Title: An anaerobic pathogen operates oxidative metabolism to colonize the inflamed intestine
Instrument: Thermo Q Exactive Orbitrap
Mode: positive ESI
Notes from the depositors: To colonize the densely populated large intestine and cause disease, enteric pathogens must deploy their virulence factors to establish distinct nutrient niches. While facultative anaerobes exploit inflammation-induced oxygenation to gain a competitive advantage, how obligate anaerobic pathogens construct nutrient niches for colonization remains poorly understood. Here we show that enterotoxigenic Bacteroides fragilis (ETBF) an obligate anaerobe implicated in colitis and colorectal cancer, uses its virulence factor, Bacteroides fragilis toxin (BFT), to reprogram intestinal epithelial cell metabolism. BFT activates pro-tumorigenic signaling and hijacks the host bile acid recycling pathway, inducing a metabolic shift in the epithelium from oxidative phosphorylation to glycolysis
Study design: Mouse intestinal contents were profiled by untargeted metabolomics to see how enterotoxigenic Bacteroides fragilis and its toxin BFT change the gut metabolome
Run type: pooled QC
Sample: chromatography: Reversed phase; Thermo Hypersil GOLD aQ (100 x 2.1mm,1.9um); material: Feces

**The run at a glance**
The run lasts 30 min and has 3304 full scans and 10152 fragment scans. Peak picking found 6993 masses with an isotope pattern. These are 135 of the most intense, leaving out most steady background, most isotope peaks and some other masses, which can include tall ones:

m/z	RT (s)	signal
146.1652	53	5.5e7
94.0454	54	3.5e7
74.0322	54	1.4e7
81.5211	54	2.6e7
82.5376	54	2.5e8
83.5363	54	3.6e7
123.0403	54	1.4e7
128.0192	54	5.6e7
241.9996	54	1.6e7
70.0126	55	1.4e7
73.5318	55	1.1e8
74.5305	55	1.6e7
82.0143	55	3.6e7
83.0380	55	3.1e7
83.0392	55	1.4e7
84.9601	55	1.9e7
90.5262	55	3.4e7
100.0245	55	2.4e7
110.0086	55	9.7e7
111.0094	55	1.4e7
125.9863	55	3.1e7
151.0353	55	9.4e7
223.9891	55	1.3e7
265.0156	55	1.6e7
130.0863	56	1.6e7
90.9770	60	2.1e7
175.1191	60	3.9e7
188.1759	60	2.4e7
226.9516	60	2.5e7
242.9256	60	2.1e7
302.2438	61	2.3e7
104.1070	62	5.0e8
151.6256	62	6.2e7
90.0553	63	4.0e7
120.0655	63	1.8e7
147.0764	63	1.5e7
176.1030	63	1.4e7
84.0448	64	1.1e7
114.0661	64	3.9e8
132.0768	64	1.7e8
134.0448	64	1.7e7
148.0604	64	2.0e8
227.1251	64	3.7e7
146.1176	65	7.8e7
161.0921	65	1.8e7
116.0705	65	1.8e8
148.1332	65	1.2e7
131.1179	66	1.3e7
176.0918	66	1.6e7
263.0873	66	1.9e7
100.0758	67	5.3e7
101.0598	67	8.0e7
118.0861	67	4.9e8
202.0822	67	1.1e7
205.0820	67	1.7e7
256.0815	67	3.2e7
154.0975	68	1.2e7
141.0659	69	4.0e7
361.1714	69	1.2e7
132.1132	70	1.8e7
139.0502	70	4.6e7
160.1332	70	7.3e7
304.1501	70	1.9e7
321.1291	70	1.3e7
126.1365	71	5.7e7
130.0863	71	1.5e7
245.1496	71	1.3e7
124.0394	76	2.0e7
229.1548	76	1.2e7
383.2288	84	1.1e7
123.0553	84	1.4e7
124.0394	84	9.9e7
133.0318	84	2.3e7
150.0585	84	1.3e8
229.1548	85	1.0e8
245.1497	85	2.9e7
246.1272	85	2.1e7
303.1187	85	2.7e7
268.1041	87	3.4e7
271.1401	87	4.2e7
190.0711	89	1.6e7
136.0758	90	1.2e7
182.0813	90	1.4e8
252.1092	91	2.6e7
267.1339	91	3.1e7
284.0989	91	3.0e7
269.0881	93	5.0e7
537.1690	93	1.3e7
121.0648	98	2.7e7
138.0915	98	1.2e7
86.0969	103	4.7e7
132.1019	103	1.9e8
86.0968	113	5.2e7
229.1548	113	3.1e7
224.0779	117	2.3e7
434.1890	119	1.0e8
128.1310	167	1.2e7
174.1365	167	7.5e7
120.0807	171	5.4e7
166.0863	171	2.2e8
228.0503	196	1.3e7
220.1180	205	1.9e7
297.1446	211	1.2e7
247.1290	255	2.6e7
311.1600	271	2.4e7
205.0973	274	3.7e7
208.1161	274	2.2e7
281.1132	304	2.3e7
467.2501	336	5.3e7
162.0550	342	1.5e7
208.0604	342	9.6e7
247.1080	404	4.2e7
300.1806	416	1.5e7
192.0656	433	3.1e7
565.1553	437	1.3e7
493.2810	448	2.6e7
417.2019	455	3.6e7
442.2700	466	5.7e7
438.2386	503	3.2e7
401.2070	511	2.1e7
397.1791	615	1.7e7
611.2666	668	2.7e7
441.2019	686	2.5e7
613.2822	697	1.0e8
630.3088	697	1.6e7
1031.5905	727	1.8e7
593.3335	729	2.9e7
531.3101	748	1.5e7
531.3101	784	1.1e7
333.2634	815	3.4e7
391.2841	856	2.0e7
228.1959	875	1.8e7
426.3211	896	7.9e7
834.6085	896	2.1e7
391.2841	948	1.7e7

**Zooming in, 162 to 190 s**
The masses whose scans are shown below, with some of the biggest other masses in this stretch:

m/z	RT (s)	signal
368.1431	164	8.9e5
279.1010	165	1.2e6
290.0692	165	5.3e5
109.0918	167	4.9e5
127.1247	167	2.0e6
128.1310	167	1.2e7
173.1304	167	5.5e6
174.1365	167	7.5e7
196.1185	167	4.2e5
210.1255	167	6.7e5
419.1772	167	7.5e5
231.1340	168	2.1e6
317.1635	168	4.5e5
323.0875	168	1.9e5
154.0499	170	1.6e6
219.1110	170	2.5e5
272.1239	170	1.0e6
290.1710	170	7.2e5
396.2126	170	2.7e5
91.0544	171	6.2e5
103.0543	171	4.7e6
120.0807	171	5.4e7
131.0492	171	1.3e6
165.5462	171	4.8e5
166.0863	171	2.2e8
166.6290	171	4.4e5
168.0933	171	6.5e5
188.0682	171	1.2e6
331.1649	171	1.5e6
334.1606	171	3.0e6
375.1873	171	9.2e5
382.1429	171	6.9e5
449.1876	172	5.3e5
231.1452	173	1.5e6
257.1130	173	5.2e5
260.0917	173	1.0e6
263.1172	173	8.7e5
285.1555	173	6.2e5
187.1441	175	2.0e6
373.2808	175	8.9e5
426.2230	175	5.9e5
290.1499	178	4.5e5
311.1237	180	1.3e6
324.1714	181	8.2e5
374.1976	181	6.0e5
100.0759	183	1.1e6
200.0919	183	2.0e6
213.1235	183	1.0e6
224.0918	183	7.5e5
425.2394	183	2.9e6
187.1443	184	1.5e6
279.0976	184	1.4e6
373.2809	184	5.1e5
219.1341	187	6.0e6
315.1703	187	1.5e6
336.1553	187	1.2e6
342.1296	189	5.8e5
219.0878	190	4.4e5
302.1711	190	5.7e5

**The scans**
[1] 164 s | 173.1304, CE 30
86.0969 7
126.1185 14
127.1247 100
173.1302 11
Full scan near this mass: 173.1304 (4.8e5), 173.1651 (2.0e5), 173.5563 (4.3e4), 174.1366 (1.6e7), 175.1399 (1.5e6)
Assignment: Neutral losses: CH2O2 to 127.1247. Low-mass fragments fit 86.0969 C5H12N+. No confident formula. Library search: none.

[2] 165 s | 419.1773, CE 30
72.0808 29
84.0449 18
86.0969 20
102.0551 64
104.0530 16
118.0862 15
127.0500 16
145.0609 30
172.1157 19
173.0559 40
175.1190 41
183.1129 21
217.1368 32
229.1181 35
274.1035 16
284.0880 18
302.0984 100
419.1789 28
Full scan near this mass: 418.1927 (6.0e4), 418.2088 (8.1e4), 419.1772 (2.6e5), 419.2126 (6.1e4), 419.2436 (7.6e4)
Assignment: Ion C16H27N4O9+, likely [M+H]+ of C16H26N4O9; structure open. Estimated probability 0.97. Class: Polypeptides.
Chance of each structure for C16H26N4O9 [M+H]+:
- 0.11 CC(C)C(NC(=O)C(CCC(=O)O)NC(=O)CNC(=O)C(N)CC(=O)O)C(=O)O (in silico)
- 0.03 CC(C)C(NC(=O)C(CCC(=O)O)NC(=O)C(CC(=O)O)NC(=O)CN)C(=O)O (in silico)
- 0.86 not listed
Peak formulas, by exact mass:
- 72.0808 = C4H10N+
- 84.0449 = C4H6NO+
- 86.0969 = C5H12N+
- 102.0551 = C4H8NO2+
- 118.0862 = C5H12NO2+
- 127.0500 = C5H7N2O2+
- 145.0609 = C5H9N2O3+
- 173.0559 = C6H9N2O4+
- 175.1190 = C6H15N4O2+
- 183.1129 = C9H15N2O2+
- 229.1181 = C10H17N2O4+ (C6H10N2O5 lost)
- 274.1035 = C10H16N3O6+ (C6H11NO3 lost)
- 284.0880 = C11H14N3O6+ (C5H13NO3 lost)
- 302.0984 = C11H16N3O7+ (C5H11NO2 lost)
- 419.1789 = precursor

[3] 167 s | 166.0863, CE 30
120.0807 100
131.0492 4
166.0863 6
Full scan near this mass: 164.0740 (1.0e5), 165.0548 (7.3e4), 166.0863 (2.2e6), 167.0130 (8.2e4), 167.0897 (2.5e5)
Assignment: [M+H]+, C9H11NO2, NC(Cc1ccccc1)C(=O)O, Phenylalanine [level 2].
Peak formulas, by exact mass:
- 120.0807 = C8H10N+ (CH2O2 lost)
- 131.0492 = C9H7O+ (H2O + NH3 lost)
- 166.0863 = precursor

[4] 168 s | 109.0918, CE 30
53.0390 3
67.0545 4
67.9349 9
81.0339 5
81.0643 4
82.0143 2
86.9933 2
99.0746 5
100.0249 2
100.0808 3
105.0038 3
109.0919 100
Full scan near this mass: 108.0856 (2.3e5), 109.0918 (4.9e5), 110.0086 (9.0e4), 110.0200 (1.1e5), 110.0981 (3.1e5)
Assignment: No confident formula. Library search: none.

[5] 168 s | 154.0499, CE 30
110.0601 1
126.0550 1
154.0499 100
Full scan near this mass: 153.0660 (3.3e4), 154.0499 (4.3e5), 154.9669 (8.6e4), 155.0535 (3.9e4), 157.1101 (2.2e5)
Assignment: Ion C7H8NO3+, likely [M+H]+ of C7H7NO3; structure open. Estimated probability 0.78.
Peak formulas, by exact mass:
- 110.0601 = C6H8NO+ (CO2 lost)
- 126.0550 = C6H8NO2+ (CO lost)
- 154.0499 = precursor

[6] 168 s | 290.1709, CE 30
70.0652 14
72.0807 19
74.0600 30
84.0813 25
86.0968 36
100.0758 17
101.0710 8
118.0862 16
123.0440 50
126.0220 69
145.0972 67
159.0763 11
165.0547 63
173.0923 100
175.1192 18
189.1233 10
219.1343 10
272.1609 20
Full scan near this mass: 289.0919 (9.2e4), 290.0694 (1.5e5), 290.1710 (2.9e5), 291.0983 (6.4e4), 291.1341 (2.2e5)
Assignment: Ion C12H24N3O5+, likely [M+H]+ of C12H23N3O5; structure open. Estimated probability 0.99. Class: Carboxylic acids and derivatives.
Peak formulas, by exact mass:
- 70.0652 = C4H8N+
- 72.0807 = C4H10N+
- 74.0600 = C3H8NO+
- 84.0813 = C5H10N+
- 86.0968 = C5H12N+
- 100.0758 = C5H10NO+ (C7H14N2O4 lost)
- 101.0710 = C4H9N2O+ (C8H15NO4 lost)
- 118.0862 = C5H12NO2+ (C7H12N2O3 lost)
- 123.0440 = C7H7O2+
- 145.0972 = C6H13N2O2+ (C6H11NO3 lost)
- 159.0763 = C6H11N2O3+ (C6H13NO2 lost)
- 165.0547 = C9H9O3+
- 173.0923 = C7H13N2O3+ (C5H11NO2 lost)
- 189.1233 = C8H17N2O3+ (C4H7NO2 lost)
- 219.1343 = C9H19N2O4+ (C3H5NO lost)
- 272.1609 = C12H22N3O4+ (H2O lost)

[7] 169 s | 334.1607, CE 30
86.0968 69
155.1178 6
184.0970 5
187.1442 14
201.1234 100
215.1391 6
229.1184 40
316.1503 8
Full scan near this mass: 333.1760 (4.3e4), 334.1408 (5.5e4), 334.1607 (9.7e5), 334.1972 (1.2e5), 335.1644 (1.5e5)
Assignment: Ion C13H24N3O7+, likely [M+H]+ of C13H23N3O7; structure open. Estimated probability 1.00.
Peak formulas, by exact mass:
- 86.0968 = C5H12N+
- 155.1178 = C8H15N2O+ (C5H9NO6 lost)
- 184.0970 = C9H14NO3+ (C4H10N2O4 lost)
- 187.1442 = C9H19N2O2+ (C4H5NO5 lost)
- 201.1234 = C9H17N2O3+ (C4H7NO4 lost)
- 215.1391 = C10H19N2O3+ (C3H5NO4 lost)
- 229.1184 = C10H17N2O4+ (C3H7NO3 lost)
- 316.1503 = C13H22N3O6+ (H2O lost)

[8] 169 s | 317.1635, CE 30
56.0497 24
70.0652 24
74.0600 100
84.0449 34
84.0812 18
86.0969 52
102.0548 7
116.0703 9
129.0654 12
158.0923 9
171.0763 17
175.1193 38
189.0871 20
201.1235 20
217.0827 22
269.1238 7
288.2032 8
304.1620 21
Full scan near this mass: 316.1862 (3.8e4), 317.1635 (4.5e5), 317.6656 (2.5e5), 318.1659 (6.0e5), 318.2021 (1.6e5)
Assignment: Low-mass fragments fit 171.0763 C7H11N2O3+, 158.0923 C6H12N3O2+, 116.0703 C5H10NO2+, 102.0548 C4H8NO2+, 86.0969 C5H12N+, 84.0812 C5H10N+, 84.0449 C4H6NO+, 74.0600 C3H8NO+, 70.0652 C4H8N+, 56.0497 C3H6N+. Possible markers: 86.0969 (leucine or isoleucine immonium), 84.0812 (lysine or pipecolate immonium), 84.0449 (glutamate or glutamine fragment). No confident formula. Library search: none.

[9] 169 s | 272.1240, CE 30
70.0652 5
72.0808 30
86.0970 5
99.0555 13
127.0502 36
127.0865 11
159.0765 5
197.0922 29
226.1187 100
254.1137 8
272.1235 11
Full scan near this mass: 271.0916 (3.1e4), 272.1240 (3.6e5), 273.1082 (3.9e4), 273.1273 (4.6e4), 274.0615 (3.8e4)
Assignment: Composition C11H18N3O5+; not identified further. Estimated probability 1.00.
Peak formulas, by exact mass:
- 70.0652 = C4H8N+
- 72.0808 = C4H10N+
- 86.0970 = C5H12N+ (C6H6N2O5 lost)
- 99.0555 = C4H7N2O+ (C7H11NO4 lost)
- 127.0502 = C5H7N2O2+ (C6H11NO3 lost)
- 127.0865 = C6H11N2O+ (C5H7NO4 lost)
- 159.0765 = C6H11N2O3+ (C5H7NO2 lost)
- 197.0922 = C9H13N2O3+ (C2H5NO2 lost)
- 226.1187 = C10H16N3O3+ (CH2O2 lost)
- 254.1137 = C11H16N3O4+ (H2O lost)
- 272.1235 = precursor

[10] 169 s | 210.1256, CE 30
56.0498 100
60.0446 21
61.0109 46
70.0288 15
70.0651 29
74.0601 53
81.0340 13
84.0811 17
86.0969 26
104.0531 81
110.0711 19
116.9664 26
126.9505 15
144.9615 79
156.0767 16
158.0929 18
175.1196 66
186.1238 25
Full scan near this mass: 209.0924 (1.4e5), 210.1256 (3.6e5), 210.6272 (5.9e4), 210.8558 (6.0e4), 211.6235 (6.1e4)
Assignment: Low-mass fragments fit 158.0929 C6H12N3O2+, 156.0767 C6H10N3O2+, 86.0969 C5H12N+, 84.0811 C5H10N+, 81.0340 C5H5O+, 74.0601 C3H8NO+, 70.0651 C4H8N+, 70.0288 C3H4NO+, 60.0446 C2H6NO+, 56.0498 C3H6N+. Possible markers: 86.0969 (leucine or isoleucine immonium), 84.0811 (lysine or pipecolate immonium), 70.0651 (proline immonium). No confident formula. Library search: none.

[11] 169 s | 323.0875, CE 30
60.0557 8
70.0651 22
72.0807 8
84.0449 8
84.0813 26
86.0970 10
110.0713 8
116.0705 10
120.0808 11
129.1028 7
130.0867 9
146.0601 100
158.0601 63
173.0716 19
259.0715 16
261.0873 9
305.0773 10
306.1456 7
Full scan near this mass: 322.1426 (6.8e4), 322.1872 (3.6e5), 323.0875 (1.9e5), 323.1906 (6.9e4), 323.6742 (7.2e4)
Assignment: Ion C14H15N2O7+; neutral C14H14N2O7, RDBE 9; structure open.
Peak formulas, by exact mass:
- 70.0651 = C4H8N+
- 72.0807 = C4H10N+
- 84.0449 = C4H6NO+
- 84.0813 = C5H10N+
- 116.0705 = C5H10NO2+
- 120.0808 = C8H10N+
- 146.0601 = C9H8NO+ (C5H7NO6 lost)
- 158.0601 = C10H8NO+ (C4H7NO6 lost)
- 173.0716 = C10H9N2O+ (C4H6O6 lost)
- 259.0715 = C13H11N2O4+ (CH2O2 + H2O lost)
- 261.0873 = C13H13N2O4+ (CH2O3 lost)
- 305.0773 = C14H13N2O6+ (H2O lost)

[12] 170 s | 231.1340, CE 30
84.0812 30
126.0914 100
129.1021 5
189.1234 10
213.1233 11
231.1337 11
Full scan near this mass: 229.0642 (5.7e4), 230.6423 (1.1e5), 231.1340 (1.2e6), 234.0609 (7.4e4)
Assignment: Composition C10H19N2O4+; not identified further. Estimated probability 1.00. Class: Carboxylic acids and derivatives.
Peak formulas, by exact mass:
- 84.0812 = C5H10N+ (C5H9NO4 lost)
- 126.0914 = C7H12NO+ (C3H7NO3 lost)
- 129.1021 = C6H13N2O+ (C4H6O3 lost)
- 189.1234 = C8H17N2O3+ (C2H2O lost)
- 213.1233 = C10H17N2O3+ (H2O lost)
- 231.1337 = precursor

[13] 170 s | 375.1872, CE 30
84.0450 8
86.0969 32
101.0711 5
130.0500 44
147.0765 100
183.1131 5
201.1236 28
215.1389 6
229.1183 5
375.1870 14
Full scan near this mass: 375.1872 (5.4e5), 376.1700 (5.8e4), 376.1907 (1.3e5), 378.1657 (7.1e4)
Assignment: Tentatively Asp-Ile-Gln, CCC(C)C(NC(=O)C(N)CC(=O)O)C(=O)NC(CCC(N)=O)C(=O)O or a related isomer (C15H26N4O7, [M+H]+). Estimated probability 0.51. Class: Polypeptides.
Chance of each structure for C15H26N4O7 [M+H]+:
- 0.37 Asp-Ile-Gln, CCC(C)C(NC(=O)C(N)CC(=O)O)C(=O)NC(CCC(N)=O)C(=O)O
- 0.63 not listed
Peak formulas, by exact mass:
- 84.0450 = C4H6NO+
- 86.0969 = C5H12N+
- 101.0711 = C4H9N2O+
- 130.0500 = C5H8NO3+
- 147.0765 = C5H11N2O3+
- 183.1131 = C9H15N2O2+ (C6H12N2O5 lost)
- 201.1236 = C9H17N2O3+ (C6H10N2O4 lost)
- 215.1389 = C10H19N2O3+ (C5H8N2O4 lost)
- 229.1183 = C10H17N2O4+ (C5H10N2O3 lost)
- 375.1870 = precursor

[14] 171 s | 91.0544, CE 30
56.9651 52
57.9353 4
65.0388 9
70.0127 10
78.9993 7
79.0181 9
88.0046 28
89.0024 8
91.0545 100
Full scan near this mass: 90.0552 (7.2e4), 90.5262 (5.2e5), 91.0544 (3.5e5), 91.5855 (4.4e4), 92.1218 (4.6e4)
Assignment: Tentative composition C7H7+. Possibly formed in the source. The spectrum may be mixed.

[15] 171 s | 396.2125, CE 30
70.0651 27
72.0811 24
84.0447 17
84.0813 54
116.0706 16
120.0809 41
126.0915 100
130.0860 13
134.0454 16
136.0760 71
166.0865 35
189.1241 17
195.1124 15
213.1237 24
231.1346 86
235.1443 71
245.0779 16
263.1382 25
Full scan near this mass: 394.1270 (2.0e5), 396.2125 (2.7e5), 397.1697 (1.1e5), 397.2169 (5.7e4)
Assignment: Low-mass fragments fit 166.0865 C9H12NO2+, 136.0760 C8H10NO+, 130.0860 C6H12NO2+, 126.0915 C7H12NO+, 120.0809 C8H10N+, 116.0706 C5H10NO2+, 84.0813 C5H10N+, 84.0447 C4H6NO+, 72.0811 C4H10N+, 70.0651 C4H8N+. Possible markers: 136.0760 (tyrosine immonium), 120.0809 (phenylalanine immonium), 84.0813 (lysine or pipecolate immonium). Ranked ion formulas (unconfirmed): C19H30N3O6+, score 0.44. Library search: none.

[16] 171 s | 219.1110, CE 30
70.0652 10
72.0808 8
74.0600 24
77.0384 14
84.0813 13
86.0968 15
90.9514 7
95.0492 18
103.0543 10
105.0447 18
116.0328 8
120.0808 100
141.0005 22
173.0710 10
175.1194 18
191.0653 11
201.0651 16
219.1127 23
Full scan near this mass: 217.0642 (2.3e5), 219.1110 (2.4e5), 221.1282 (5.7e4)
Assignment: Low-mass fragments fit 120.0808 C8H10N+, 105.0447 C6H5N2+, 103.0543 C8H7+, 95.0492 C6H7O+, 86.0968 C5H12N+, 84.0813 C5H10N+, 77.0384 C6H5+, 74.0600 C3H8NO+, 72.0808 C4H10N+, 70.0652 C4H8N+. Possible markers: 120.0808 (phenylalanine immonium). No confident formula. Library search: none.

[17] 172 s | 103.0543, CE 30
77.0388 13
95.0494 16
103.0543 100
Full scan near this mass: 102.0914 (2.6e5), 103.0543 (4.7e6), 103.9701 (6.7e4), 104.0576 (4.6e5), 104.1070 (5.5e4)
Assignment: Tentative composition C8H7+. Possibly formed in the source.

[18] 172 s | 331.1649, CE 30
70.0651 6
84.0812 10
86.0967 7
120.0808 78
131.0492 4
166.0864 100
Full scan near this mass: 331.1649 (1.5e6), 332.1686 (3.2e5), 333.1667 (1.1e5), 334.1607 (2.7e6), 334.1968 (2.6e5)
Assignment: Appears at about the same time as scan 3, and together they fit one molecule, C9H11NO2, as [M+H]+ there and [2M+H]+ here. So this ion is probably C18H23N2O4+.
Peak formulas, by exact mass:
- 70.0651 = C4H8N+
- 84.0812 = C5H10N+
- 86.0967 = C5H12N+
- 120.0808 = C8H10N+
- 131.0492 = C9H7O+
- 166.0864 = C9H12NO2+ (C9H11NO2 lost)

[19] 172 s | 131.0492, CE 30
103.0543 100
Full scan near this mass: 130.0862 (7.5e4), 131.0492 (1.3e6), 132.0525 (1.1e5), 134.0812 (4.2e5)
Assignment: Composition C9H7O+; not identified further. Estimated probability 1.00.
Peak formulas, by exact mass:
- 103.0543 = C8H7+ (CO lost)

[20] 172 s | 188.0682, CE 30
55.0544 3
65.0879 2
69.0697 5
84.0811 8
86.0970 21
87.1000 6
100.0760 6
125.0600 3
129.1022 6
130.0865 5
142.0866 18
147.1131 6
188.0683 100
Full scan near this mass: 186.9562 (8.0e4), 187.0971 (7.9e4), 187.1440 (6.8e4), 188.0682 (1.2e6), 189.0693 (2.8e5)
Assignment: Elutes with scan 3, and the two masses fit one molecule, C9H11NO2, as [M+H]+ there and [M+Na]+ here. The ion is then C9H11NNaO2+.

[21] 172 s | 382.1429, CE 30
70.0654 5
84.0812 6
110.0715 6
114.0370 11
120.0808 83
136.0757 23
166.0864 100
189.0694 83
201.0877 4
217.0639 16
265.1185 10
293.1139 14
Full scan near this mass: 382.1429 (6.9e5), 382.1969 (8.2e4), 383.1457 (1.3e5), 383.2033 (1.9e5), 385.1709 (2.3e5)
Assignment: Tentative composition C17H24N3O5S+. Estimated probability 0.51.
Peak formulas, by exact mass:
- 70.0654 = C4H8N+
- 84.0812 = C5H10N+
- 110.0715 = C5H8N3+
- 114.0370 = C5H8NS+
- 120.0808 = C8H10N+
- 136.0757 = C8H10NO+
- 166.0864 = C9H12NO2+
- 201.0877 = C8H13N2O4+ (C9H11NOS lost)
- 217.0639 = C8H13N2O3S+ (C9H11NO2 lost)
- 265.1185 = C13H17N2O4+ (C4H7NOS lost)
- 293.1139 = C14H17N2O5+ (C3H7NS lost)

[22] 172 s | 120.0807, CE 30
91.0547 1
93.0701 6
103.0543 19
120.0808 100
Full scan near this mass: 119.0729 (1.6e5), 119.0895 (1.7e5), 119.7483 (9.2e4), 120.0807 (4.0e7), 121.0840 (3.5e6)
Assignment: Comes out with scan 3, which has this ion among its fragments, so it may be a piece broken off in the ion source. Going by this scan only: Composition C8H10N+; not identified further. Possibly formed in the source. Estimated probability 1.00.
Peak formulas, by exact mass:
- 91.0547 = C7H7+ (CH3N lost)
- 93.0701 = C7H9+ (HCN lost)
- 103.0543 = C8H7+ (NH3 lost)
- 120.0808 = precursor

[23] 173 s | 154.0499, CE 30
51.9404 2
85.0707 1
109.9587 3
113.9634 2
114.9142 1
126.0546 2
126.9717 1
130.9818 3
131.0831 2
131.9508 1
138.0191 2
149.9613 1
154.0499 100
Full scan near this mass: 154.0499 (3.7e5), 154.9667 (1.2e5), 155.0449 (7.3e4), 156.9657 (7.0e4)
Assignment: Ion C7H8NO3+, likely [M+H]+ of C7H7NO3; structure open.

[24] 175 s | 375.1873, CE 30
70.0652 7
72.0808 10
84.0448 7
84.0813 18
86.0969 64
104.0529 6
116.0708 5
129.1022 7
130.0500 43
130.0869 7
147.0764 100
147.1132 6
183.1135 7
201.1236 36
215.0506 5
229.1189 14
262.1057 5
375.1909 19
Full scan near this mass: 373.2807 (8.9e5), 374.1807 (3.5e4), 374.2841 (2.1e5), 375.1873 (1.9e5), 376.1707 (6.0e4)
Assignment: Tentatively Asp-Leu-Gln, CC(C)CC(NC(=O)C(N)CC(=O)O)C(=O)NC(CCC(N)=O)C(=O)O or a related isomer (C15H26N4O7, [M+H]+). Estimated probability 0.50. Class: Polypeptides.
Peak formulas, by exact mass:
- 70.0652 = C4H8N+
- 72.0808 = C4H10N+
- 84.0448 = C4H6NO+
- 84.0813 = C5H10N+
- 86.0969 = C5H12N+
- 116.0708 = C5H10NO2+
- 129.1022 = C6H13N2O+
- 130.0500 = C5H8NO3+
- 130.0869 = C6H12NO2+
- 147.0764 = C5H11N2O3+
- 147.1132 = C6H15N2O2+
- 183.1135 = C9H15N2O2+ (C6H12N2O5 lost)
- 201.1236 = C9H17N2O3+ (C6H10N2O4 lost)
- 229.1189 = C10H17N2O4+ (C5H10N2O3 lost)
- 375.1909 = precursor

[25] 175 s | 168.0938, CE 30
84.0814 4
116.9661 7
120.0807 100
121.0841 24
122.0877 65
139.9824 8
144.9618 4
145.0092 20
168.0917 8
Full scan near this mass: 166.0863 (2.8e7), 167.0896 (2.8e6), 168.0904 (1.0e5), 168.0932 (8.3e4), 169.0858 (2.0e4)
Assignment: Neutral losses: CH2O2 to 122.0877. No confident formula. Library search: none. The spectrum may be mixed.

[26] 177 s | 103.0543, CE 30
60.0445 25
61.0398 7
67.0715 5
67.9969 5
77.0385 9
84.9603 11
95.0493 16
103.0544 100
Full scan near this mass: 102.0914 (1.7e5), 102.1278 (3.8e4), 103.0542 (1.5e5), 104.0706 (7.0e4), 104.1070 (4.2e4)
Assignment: Tentative composition C8H7+. A better scan would help confirm this.

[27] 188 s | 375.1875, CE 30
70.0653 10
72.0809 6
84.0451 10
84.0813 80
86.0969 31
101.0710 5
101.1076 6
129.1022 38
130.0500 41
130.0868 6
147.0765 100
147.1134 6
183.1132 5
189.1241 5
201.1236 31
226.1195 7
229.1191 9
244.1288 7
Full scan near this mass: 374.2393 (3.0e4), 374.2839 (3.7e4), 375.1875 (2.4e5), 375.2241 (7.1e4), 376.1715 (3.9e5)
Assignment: Tentatively Leu-Asp-Gln, CC(C)CC(N)C(=O)NC(CC(=O)O)C(=O)NC(CCC(N)=O)C(=O)O or a related isomer (C15H26N4O7, [M+H]+). Estimated probability 0.51.
Peak formulas, by exact mass:
- 70.0653 = C4H8N+
- 72.0809 = C4H10N+
- 84.0451 = C4H6NO+
- 84.0813 = C5H10N+
- 86.0969 = C5H12N+
- 101.0710 = C4H9N2O+
- 101.1076 = C5H13N2+
- 129.1022 = C6H13N2O+
- 130.0500 = C5H8NO3+
- 130.0868 = C6H12NO2+
- 147.0765 = C5H11N2O3+
- 147.1134 = C6H15N2O2+
- 183.1132 = C9H15N2O2+ (C6H12N2O5 lost)
- 189.1241 = C8H17N2O3+ (C7H10N2O4 lost)
- 201.1236 = C9H17N2O3+ (C6H10N2O4 lost)
- 226.1195 = C10H16N3O3+ (C5H11NO4 lost)
- 229.1191 = C10H17N2O4+ (C5H10N2O3 lost)
- 244.1288 = C10H18N3O4+ (C5H9NO3 lost)

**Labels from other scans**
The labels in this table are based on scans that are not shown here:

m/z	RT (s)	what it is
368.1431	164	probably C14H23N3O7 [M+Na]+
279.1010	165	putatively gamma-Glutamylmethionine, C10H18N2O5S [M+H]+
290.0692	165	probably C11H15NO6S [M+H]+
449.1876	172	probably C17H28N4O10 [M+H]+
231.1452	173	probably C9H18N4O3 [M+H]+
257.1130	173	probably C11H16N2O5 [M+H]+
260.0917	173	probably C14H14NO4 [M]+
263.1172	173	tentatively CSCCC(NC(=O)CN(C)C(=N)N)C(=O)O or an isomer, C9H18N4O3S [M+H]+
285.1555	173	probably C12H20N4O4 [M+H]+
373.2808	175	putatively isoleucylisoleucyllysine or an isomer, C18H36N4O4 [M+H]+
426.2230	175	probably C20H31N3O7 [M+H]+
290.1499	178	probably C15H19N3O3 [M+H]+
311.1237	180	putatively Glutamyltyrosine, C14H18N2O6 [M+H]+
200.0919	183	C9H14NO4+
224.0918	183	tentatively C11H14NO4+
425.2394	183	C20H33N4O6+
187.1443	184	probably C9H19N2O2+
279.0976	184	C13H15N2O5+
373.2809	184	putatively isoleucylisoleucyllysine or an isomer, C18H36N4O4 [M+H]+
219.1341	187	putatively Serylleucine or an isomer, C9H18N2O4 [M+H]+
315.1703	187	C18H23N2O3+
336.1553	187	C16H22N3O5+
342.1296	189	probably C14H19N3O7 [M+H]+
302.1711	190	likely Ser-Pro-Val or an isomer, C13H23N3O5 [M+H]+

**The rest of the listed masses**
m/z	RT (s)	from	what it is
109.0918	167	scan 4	unlabelled
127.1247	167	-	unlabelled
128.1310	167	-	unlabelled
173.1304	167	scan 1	unlabelled
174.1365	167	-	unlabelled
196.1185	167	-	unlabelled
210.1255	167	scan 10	unlabelled
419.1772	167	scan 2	probably C16H26N4O9 [M+H]+
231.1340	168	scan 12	C10H19N2O4+
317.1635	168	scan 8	unlabelled
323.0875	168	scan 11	C14H15N2O7+
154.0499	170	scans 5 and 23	probably C7H7NO3 [M+H]+
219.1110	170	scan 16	unlabelled
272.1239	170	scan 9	C11H18N3O5+
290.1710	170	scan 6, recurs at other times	probably C12H23N3O5 [M+H]+ (perhaps background, or a peak's tail)
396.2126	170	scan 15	unlabelled
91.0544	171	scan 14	tentatively C7H7+ (the spectrum may be mixed)
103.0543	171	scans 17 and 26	tentatively C8H7+
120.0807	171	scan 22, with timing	C8H10N+, probably an in-source fragment of the molecule that gives 166.0863 (putatively Phenylalanine)
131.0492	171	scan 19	C9H7O+
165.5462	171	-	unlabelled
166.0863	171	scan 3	putatively Phenylalanine, C9H11NO2 [M+H]+
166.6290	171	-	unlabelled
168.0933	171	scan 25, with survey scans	probably an isotope peak of 166.0863
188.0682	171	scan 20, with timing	probably [M+Na]+ of the molecule that gives 166.0863 (putatively Phenylalanine)
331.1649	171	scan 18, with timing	probably [2M+H]+ of the molecule that gives 166.0863 (putatively Phenylalanine)
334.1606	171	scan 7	probably C13H23N3O7 [M+H]+
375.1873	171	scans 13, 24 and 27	tentatively Asp-Ile-Gln or an isomer, C15H26N4O7 [M+H]+
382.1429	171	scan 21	tentatively C17H24N3O5S+
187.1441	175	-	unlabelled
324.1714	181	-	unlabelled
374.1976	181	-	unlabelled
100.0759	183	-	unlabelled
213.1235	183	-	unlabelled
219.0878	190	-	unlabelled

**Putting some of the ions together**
- At 171 s, 4 masses probably come from one molecule, putatively Phenylalanine (C9H11NO2): 166.0863 [M+H]+, 188.0682 [M+Na]+, 331.1649 [2M+H]+ and 120.0807 fragment.